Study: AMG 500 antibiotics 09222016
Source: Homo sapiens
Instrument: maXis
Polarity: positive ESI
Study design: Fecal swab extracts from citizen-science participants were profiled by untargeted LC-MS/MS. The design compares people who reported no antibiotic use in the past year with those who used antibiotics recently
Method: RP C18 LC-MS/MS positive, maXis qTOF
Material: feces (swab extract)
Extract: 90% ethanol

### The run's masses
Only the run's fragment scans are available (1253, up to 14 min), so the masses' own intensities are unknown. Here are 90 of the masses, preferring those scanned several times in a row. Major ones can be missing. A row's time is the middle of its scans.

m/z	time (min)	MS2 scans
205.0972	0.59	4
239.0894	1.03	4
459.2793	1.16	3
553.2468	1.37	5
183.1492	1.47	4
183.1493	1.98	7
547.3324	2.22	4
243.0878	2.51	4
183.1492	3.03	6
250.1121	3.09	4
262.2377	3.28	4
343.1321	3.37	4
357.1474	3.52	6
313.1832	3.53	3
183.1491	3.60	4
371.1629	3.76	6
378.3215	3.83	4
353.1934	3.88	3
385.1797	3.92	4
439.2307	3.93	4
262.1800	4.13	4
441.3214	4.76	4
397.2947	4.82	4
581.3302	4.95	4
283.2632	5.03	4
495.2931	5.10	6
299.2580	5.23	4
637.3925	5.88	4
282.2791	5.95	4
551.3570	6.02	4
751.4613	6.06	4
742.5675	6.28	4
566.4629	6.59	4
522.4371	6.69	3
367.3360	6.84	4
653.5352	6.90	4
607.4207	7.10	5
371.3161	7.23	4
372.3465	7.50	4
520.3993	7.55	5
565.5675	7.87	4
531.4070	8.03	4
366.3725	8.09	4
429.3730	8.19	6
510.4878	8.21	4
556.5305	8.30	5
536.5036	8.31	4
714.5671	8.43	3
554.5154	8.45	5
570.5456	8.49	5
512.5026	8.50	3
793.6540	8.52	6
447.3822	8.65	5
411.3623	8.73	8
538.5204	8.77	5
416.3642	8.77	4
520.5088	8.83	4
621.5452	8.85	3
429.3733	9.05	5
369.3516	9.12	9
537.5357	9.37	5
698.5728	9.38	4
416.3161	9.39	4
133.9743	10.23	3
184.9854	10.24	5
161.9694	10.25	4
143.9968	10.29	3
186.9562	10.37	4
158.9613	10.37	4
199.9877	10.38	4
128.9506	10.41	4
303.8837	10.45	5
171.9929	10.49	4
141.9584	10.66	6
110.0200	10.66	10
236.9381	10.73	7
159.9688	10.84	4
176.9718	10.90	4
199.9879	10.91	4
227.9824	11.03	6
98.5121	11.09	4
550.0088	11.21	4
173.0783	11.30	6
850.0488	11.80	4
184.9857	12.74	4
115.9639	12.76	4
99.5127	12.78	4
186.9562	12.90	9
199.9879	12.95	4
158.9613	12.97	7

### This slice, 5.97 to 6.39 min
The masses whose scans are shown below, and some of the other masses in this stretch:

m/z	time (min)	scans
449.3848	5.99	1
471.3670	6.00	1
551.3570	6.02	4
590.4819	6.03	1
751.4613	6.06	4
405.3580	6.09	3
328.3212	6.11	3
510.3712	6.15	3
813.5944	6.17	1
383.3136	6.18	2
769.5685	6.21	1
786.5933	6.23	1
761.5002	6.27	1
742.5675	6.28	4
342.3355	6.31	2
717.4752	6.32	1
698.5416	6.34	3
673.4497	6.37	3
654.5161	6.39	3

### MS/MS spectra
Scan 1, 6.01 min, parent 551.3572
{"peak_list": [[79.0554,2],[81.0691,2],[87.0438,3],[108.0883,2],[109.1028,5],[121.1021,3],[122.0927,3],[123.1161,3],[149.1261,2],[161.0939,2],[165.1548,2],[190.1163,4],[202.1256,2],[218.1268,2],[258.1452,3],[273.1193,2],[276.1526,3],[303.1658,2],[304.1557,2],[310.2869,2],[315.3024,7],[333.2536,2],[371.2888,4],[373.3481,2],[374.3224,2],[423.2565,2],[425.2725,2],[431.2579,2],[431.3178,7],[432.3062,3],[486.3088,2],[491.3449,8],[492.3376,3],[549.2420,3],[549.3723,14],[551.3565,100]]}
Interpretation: By mass alone: 123.1161 C9H15+, 87.0438 C4H7O2+, 81.0691 C6H9+. No formula scored well. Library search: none.

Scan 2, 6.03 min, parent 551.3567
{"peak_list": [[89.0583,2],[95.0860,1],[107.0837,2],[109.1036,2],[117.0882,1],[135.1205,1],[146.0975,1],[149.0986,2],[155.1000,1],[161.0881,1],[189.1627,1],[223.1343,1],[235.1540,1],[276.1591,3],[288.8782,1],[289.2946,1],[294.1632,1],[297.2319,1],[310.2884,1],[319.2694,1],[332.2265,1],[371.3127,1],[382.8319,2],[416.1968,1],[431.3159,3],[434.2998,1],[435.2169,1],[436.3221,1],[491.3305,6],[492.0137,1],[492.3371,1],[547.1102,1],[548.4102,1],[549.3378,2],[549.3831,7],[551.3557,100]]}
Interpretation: By mass alone: 95.0860 C7H11+. No formula scored well. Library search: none.

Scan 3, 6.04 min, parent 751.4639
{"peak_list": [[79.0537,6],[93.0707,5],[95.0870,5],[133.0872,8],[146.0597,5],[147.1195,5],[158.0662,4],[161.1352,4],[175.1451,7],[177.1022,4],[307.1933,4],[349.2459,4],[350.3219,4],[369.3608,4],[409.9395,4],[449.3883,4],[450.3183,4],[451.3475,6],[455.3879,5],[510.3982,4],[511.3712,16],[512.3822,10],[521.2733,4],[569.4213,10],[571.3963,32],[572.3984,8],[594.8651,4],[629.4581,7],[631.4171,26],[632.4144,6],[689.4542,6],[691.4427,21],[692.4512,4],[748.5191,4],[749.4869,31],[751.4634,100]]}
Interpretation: Best ion formula, uncertain: C41H67O12+.

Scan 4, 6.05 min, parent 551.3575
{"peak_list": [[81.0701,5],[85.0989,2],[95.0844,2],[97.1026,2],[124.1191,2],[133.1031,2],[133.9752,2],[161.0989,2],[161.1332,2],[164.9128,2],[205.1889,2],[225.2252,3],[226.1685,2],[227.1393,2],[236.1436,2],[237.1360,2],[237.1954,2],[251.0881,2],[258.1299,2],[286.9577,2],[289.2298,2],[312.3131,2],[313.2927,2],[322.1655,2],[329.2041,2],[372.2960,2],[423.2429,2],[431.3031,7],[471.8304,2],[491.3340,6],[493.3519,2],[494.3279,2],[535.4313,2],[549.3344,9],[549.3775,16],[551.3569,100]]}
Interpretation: Neutral losses: C2H4O2 to 491.3340. By mass alone: 95.0844 C7H11+, 81.0701 C6H9+. No formula scored well. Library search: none.

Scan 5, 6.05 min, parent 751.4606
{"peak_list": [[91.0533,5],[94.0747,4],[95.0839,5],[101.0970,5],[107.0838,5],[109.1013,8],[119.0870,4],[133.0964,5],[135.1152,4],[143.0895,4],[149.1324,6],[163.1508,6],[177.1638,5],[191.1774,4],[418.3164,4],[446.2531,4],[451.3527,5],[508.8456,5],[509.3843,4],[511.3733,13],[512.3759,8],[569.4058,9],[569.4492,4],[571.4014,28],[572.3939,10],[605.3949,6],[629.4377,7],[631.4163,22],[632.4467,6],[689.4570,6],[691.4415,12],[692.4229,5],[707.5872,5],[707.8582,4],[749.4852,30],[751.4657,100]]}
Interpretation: By mass alone: 149.1324 C11H17+, 133.0964 C5H13N2O2+, 109.1013 C8H13+, 91.0533 C7H7+. No formula scored well. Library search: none.

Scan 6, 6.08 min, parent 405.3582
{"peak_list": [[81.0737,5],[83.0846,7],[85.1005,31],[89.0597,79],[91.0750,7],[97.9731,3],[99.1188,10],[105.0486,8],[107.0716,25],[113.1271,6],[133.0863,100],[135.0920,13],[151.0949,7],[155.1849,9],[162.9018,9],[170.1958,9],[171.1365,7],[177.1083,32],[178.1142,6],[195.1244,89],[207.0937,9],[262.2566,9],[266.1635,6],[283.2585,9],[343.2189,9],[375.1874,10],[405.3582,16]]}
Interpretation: C23H49O5+; most likely C23H48O5 as [M+H]+. No structure assigned. Confidence 0.76. Likely class: Organooxygen compounds. This scan alone may not settle the call.
Ranked candidates for C23H48O5 [M+H]+: 2-[2-[2-(2-pentadecoxyethoxy)ethoxy]ethoxy]ethanol, CCCCCCCCCCCCCCCOCCOCCOCCOCCO, p=0.39 | other, p=0.61
Assigned peaks: 83.0846 = C6H11+ | 85.1005 = C6H13+ | 91.0750 = C4H11O2+ | 171.1365 = C10H19O2+ | 405.3582 = C23H49O5+ (precursor)

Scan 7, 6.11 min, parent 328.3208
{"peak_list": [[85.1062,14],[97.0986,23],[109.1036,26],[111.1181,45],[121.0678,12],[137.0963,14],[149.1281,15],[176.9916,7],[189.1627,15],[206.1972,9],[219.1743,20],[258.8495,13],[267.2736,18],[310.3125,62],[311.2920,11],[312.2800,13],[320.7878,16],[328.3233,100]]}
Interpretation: No formula scored well. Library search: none.

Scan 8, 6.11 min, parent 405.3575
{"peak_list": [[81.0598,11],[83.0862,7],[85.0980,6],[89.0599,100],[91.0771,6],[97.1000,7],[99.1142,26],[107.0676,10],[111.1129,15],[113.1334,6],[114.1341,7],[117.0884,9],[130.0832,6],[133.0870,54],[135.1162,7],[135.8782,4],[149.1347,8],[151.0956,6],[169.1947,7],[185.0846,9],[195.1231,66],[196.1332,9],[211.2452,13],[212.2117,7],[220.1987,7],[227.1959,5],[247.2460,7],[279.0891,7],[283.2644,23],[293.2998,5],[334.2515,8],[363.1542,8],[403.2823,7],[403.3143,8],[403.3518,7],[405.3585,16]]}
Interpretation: Tentatively 2-[2-[2-(2-pentadecoxyethoxy)ethoxy]ethoxy]ethanol, CCCCCCCCCCCCCCCOCCOCCOCCOCCO or a related isomer (C23H48O5, [M+H]+). Confidence 0.64. Likely class: Organooxygen compounds. This scan alone may not settle the call.
Assigned peaks: 83.0862 = C6H11+ | 97.1000 = C7H13+ | 135.1162 = C10H15+ | 151.0956 = C6H15O4+ | 169.1947 = C12H25+ | 195.1231 = C8H19O5+

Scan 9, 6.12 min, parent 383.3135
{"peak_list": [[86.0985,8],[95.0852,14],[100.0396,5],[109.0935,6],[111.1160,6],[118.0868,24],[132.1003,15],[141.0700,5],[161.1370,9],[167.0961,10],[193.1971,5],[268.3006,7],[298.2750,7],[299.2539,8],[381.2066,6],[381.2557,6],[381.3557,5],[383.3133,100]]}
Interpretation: By mass alone: 141.0700 C11H9+, 118.0868 C5H12NO2+, 111.1160 C8H15+, 100.0396 C4H6NO2+, 95.0852 C7H11+. No formula scored well. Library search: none.

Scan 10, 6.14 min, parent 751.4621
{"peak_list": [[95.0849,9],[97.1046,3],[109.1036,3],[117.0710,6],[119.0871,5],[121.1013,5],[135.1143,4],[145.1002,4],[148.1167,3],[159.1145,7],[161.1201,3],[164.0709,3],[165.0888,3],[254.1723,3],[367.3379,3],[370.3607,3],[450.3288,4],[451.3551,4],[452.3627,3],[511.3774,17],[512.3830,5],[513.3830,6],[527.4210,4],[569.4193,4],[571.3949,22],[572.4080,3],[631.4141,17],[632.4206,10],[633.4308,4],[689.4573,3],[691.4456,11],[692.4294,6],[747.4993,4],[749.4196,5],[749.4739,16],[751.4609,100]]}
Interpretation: Neutral losses: C6H12O6 to 571.3949. By mass alone: 145.1002 C11H13+, 121.1013 C9H13+, 95.0849 C7H11+. No formula scored well. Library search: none.

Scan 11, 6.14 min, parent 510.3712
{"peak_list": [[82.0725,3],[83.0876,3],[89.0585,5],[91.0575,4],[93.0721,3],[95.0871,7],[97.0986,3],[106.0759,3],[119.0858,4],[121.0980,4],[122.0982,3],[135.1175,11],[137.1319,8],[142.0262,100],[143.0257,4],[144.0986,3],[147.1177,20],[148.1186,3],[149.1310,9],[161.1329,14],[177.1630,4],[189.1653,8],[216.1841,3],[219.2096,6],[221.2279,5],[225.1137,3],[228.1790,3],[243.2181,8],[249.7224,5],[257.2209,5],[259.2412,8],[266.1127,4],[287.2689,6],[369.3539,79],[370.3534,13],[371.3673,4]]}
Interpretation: Best ion formula, uncertain: C29H53NO4P+. Confidence 0.71. Likely class: Steroids and steroid derivatives. This scan alone may not settle the call.
Ranked candidates for C29H52NO4P [M+H]+: CC(C)CCCC(C)C1CCC2C3CC=C4CC(OP(=O)(O)OCCN)CCC4(C)C3CCC12C, p=0.14 | other, p=0.86
Assigned peaks: 137.1319 = C10H17+ | 142.0262 = C2H9NO4P+ | 161.1329 = C12H17+ | 219.2096 = C16H27+ | 259.2412 = C19H31+

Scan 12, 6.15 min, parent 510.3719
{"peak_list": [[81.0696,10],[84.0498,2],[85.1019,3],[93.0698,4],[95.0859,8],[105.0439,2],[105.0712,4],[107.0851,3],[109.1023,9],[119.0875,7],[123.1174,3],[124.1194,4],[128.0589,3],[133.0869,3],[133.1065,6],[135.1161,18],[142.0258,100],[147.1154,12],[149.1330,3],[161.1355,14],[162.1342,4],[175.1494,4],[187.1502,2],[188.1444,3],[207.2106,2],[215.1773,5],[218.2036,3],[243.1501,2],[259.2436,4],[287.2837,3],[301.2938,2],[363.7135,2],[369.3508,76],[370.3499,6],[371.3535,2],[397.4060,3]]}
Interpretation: Best ion formula, uncertain: C29H53NO4P+. Confidence 0.69. Likely class: Steroids and steroid derivatives. This scan alone may not settle the call.
Ranked candidates for C29H52NO4P [M+H]+: CC(C)CCCC(C)C1CCC2C3CC=C4CC(OP(=O)(O)OCCN)CCC4(C)C3CCC12C, p=0.14 | other, p=0.86
Assigned peaks: 81.0696 = C6H9+ | 93.0698 = C7H9+ | 95.0859 = C7H11+ | 135.1161 = C10H15+ | 142.0258 = C2H9NO4P+ | 369.3508 = C27H45+ (C2H8NO4P lost)

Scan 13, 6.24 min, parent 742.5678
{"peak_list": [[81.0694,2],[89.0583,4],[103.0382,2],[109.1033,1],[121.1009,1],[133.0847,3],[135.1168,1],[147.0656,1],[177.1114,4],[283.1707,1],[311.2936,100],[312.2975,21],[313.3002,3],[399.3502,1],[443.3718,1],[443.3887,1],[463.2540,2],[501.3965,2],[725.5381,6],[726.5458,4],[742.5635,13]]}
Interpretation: Tentatively CCCCCCCCCCCCCCCCCC(=O)OCCOCCOCCOCCOCCOCCOCCOCCOCCOCCO or a related isomer (C38H76O12, [M+NH4]+). Confidence 0.69.
Assigned peaks: 177.1114 = C8H17O4+ | 311.2936 = C20H39O2+ | 725.5381 = C38H77O12+ (NH3 lost) | 742.5635 = C38H80NO12+ (precursor)

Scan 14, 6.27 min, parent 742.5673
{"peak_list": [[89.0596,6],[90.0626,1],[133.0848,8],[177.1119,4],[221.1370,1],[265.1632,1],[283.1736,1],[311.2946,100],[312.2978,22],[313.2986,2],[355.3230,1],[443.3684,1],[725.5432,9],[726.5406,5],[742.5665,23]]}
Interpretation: Tentatively CCCCCCCCCCCCCCCCCC(=O)OCCOCCOCCOCCOCCOCCOCCOCCOCCOCCO or a related isomer (C38H76O12, [M+NH4]+). Confidence 0.69. Likely class: Fatty Acyls.
Assigned peaks: 89.0596 = C4H9O2+ | 133.0848 = C6H13O3+ | 311.2946 = C20H39O2+ | 742.5665 = C38H80NO12+ (precursor)

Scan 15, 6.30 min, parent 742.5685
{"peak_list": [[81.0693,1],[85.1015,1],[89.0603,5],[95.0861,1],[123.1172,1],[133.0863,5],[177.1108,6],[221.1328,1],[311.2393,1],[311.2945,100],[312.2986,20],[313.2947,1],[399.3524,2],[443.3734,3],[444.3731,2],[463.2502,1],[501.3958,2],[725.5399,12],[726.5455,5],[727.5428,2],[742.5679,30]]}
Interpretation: Tentatively CCCCCCCCCCCCCCCCCC(=O)OCCOCCOCCOCCOCCOCCOCCOCCOCCOCCO or a related isomer (C38H76O12, [M+NH4]+). Confidence 0.69. Likely class: Fatty Acyls.
Assigned peaks: 89.0603 = C4H9O2+ | 133.0863 = C6H13O3+ | 177.1108 = C8H17O4+ | 311.2945 = C20H39O2+ | 725.5399 = C38H77O12+ (NH3 lost) | 742.5679 = C38H80NO12+ (precursor)

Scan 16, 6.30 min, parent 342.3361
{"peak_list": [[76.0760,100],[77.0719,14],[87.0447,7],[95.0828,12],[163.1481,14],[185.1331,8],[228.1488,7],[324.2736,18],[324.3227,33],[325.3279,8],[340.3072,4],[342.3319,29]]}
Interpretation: Best ion formula, uncertain: C21H44NO2+. This scan alone may not settle the call. Confidence 0.89.
Ranked candidates for C21H43NO2 [M+H]+: N-(2-hydroxypropyl)octadecanamide, CCCCCCCCCCCCCCCCCC(=O)NCC(C)O, p=0.11 | N-(3-hydroxypropyl)octadecanamide, CCCCCCCCCCCCCCCCCC(=O)NCCCO, p=0.05 | other, p=0.84
Assigned peaks: 76.0760 = C3H10NO+ | 87.0447 = C4H7O2+ | 163.1481 = C12H19+ | 342.3319 = C21H44NO2+ (precursor)

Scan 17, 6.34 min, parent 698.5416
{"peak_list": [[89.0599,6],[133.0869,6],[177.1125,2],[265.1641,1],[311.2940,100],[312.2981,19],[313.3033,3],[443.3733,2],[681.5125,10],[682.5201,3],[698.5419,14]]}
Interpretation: Likely CCCCCCCCCCCCCCCCCC(=O)OCCOCCOCCOCCOCCOCCOCCOCCOCCO or a close isomer (C36H72O11, [M+NH4]+). Confidence 0.70. Likely class: Fatty Acyls.
Assigned peaks: 89.0599 = C4H9O2+ | 311.2940 = C20H39O2+ | 681.5125 = C36H73O11+ (NH3 lost) | 698.5419 = C36H76NO11+ (precursor)

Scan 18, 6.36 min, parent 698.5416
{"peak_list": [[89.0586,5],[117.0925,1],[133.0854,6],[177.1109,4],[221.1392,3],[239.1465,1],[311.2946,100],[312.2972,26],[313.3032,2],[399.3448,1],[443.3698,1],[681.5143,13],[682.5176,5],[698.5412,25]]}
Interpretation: Likely CCCCCCCCCCCCCCCCCC(=O)OCCOCCOCCOCCOCCOCCOCCOCCOCCO or a close isomer (C36H72O11, [M+NH4]+). Confidence 0.70. Likely class: Fatty Acyls.
Assigned peaks: 89.0586 = C4H9O2+ | 133.0854 = C6H13O3+ | 177.1109 = C8H17O4+ | 311.2946 = C20H39O2+ | 681.5143 = C36H73O11+ (NH3 lost) | 698.5412 = C36H76NO11+ (precursor)

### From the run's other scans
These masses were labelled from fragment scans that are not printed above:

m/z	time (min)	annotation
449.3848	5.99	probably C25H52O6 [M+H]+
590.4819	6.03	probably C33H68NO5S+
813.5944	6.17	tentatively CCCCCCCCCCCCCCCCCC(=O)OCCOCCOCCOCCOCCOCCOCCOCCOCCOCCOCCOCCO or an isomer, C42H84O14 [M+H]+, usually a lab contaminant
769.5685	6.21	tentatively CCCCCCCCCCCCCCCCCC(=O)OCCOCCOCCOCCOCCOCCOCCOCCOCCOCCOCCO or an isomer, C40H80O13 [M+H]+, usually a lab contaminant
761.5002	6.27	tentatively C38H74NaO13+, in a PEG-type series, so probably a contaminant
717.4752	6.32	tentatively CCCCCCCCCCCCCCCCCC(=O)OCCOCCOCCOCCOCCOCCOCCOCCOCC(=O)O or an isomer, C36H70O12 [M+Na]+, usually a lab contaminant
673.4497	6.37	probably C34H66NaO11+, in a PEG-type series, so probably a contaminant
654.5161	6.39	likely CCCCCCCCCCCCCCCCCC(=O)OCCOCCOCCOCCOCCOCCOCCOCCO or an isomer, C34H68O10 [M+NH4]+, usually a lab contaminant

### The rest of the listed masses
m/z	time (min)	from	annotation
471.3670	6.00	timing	probably [M+Na]+ of the molecule that gives 449.3848 (C25H52O6)
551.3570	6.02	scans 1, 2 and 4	unlabelled
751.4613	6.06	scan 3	tentatively C41H67O12+
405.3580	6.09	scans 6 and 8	tentatively 2-[2-[2-(2-pentadecoxyethoxy)ethoxy]ethoxy]ethanol or an isomer, C23H48O5 [M+H]+, usually a lab contaminant
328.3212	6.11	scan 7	unlabelled
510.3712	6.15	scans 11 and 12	tentatively C29H53NO4P+
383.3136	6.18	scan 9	unlabelled
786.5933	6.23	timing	probably [M+NH4]+ of the molecule that gives 769.5685 (C40H80O13), usually a lab contaminant
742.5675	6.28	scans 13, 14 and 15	tentatively CCCCCCCCCCCCCCCCCC(=O)OCCOCCOCCOCCOCCOCCOCCOCCOCCOCCO or an isomer, C38H76O12 [M+NH4]+, usually a lab contaminant
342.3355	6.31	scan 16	tentatively C21H44NO2+
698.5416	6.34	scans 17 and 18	likely CCCCCCCCCCCCCCCCCC(=O)OCCOCCOCCOCCOCCOCCOCCOCCOCCO or an isomer, C36H72O11 [M+NH4]+, usually a lab contaminant

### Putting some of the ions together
- At 5.99 min, 2 masses probably come from one molecule, C25H52O6: 449.3848 [M+H]+ and 471.3670 [M+Na]+.
- At 6.21 min, 2 masses probably come from one molecule, tentatively CCCCCCCCCCCCCCCCCC(=O)OCCOCCOCCOCCOCCOCCOCCOCCOCCOCCOCCO or an isomer (C40H80O13), usually a lab contaminant: 769.5685 [M+H]+ and 786.5933 [M+NH4]+.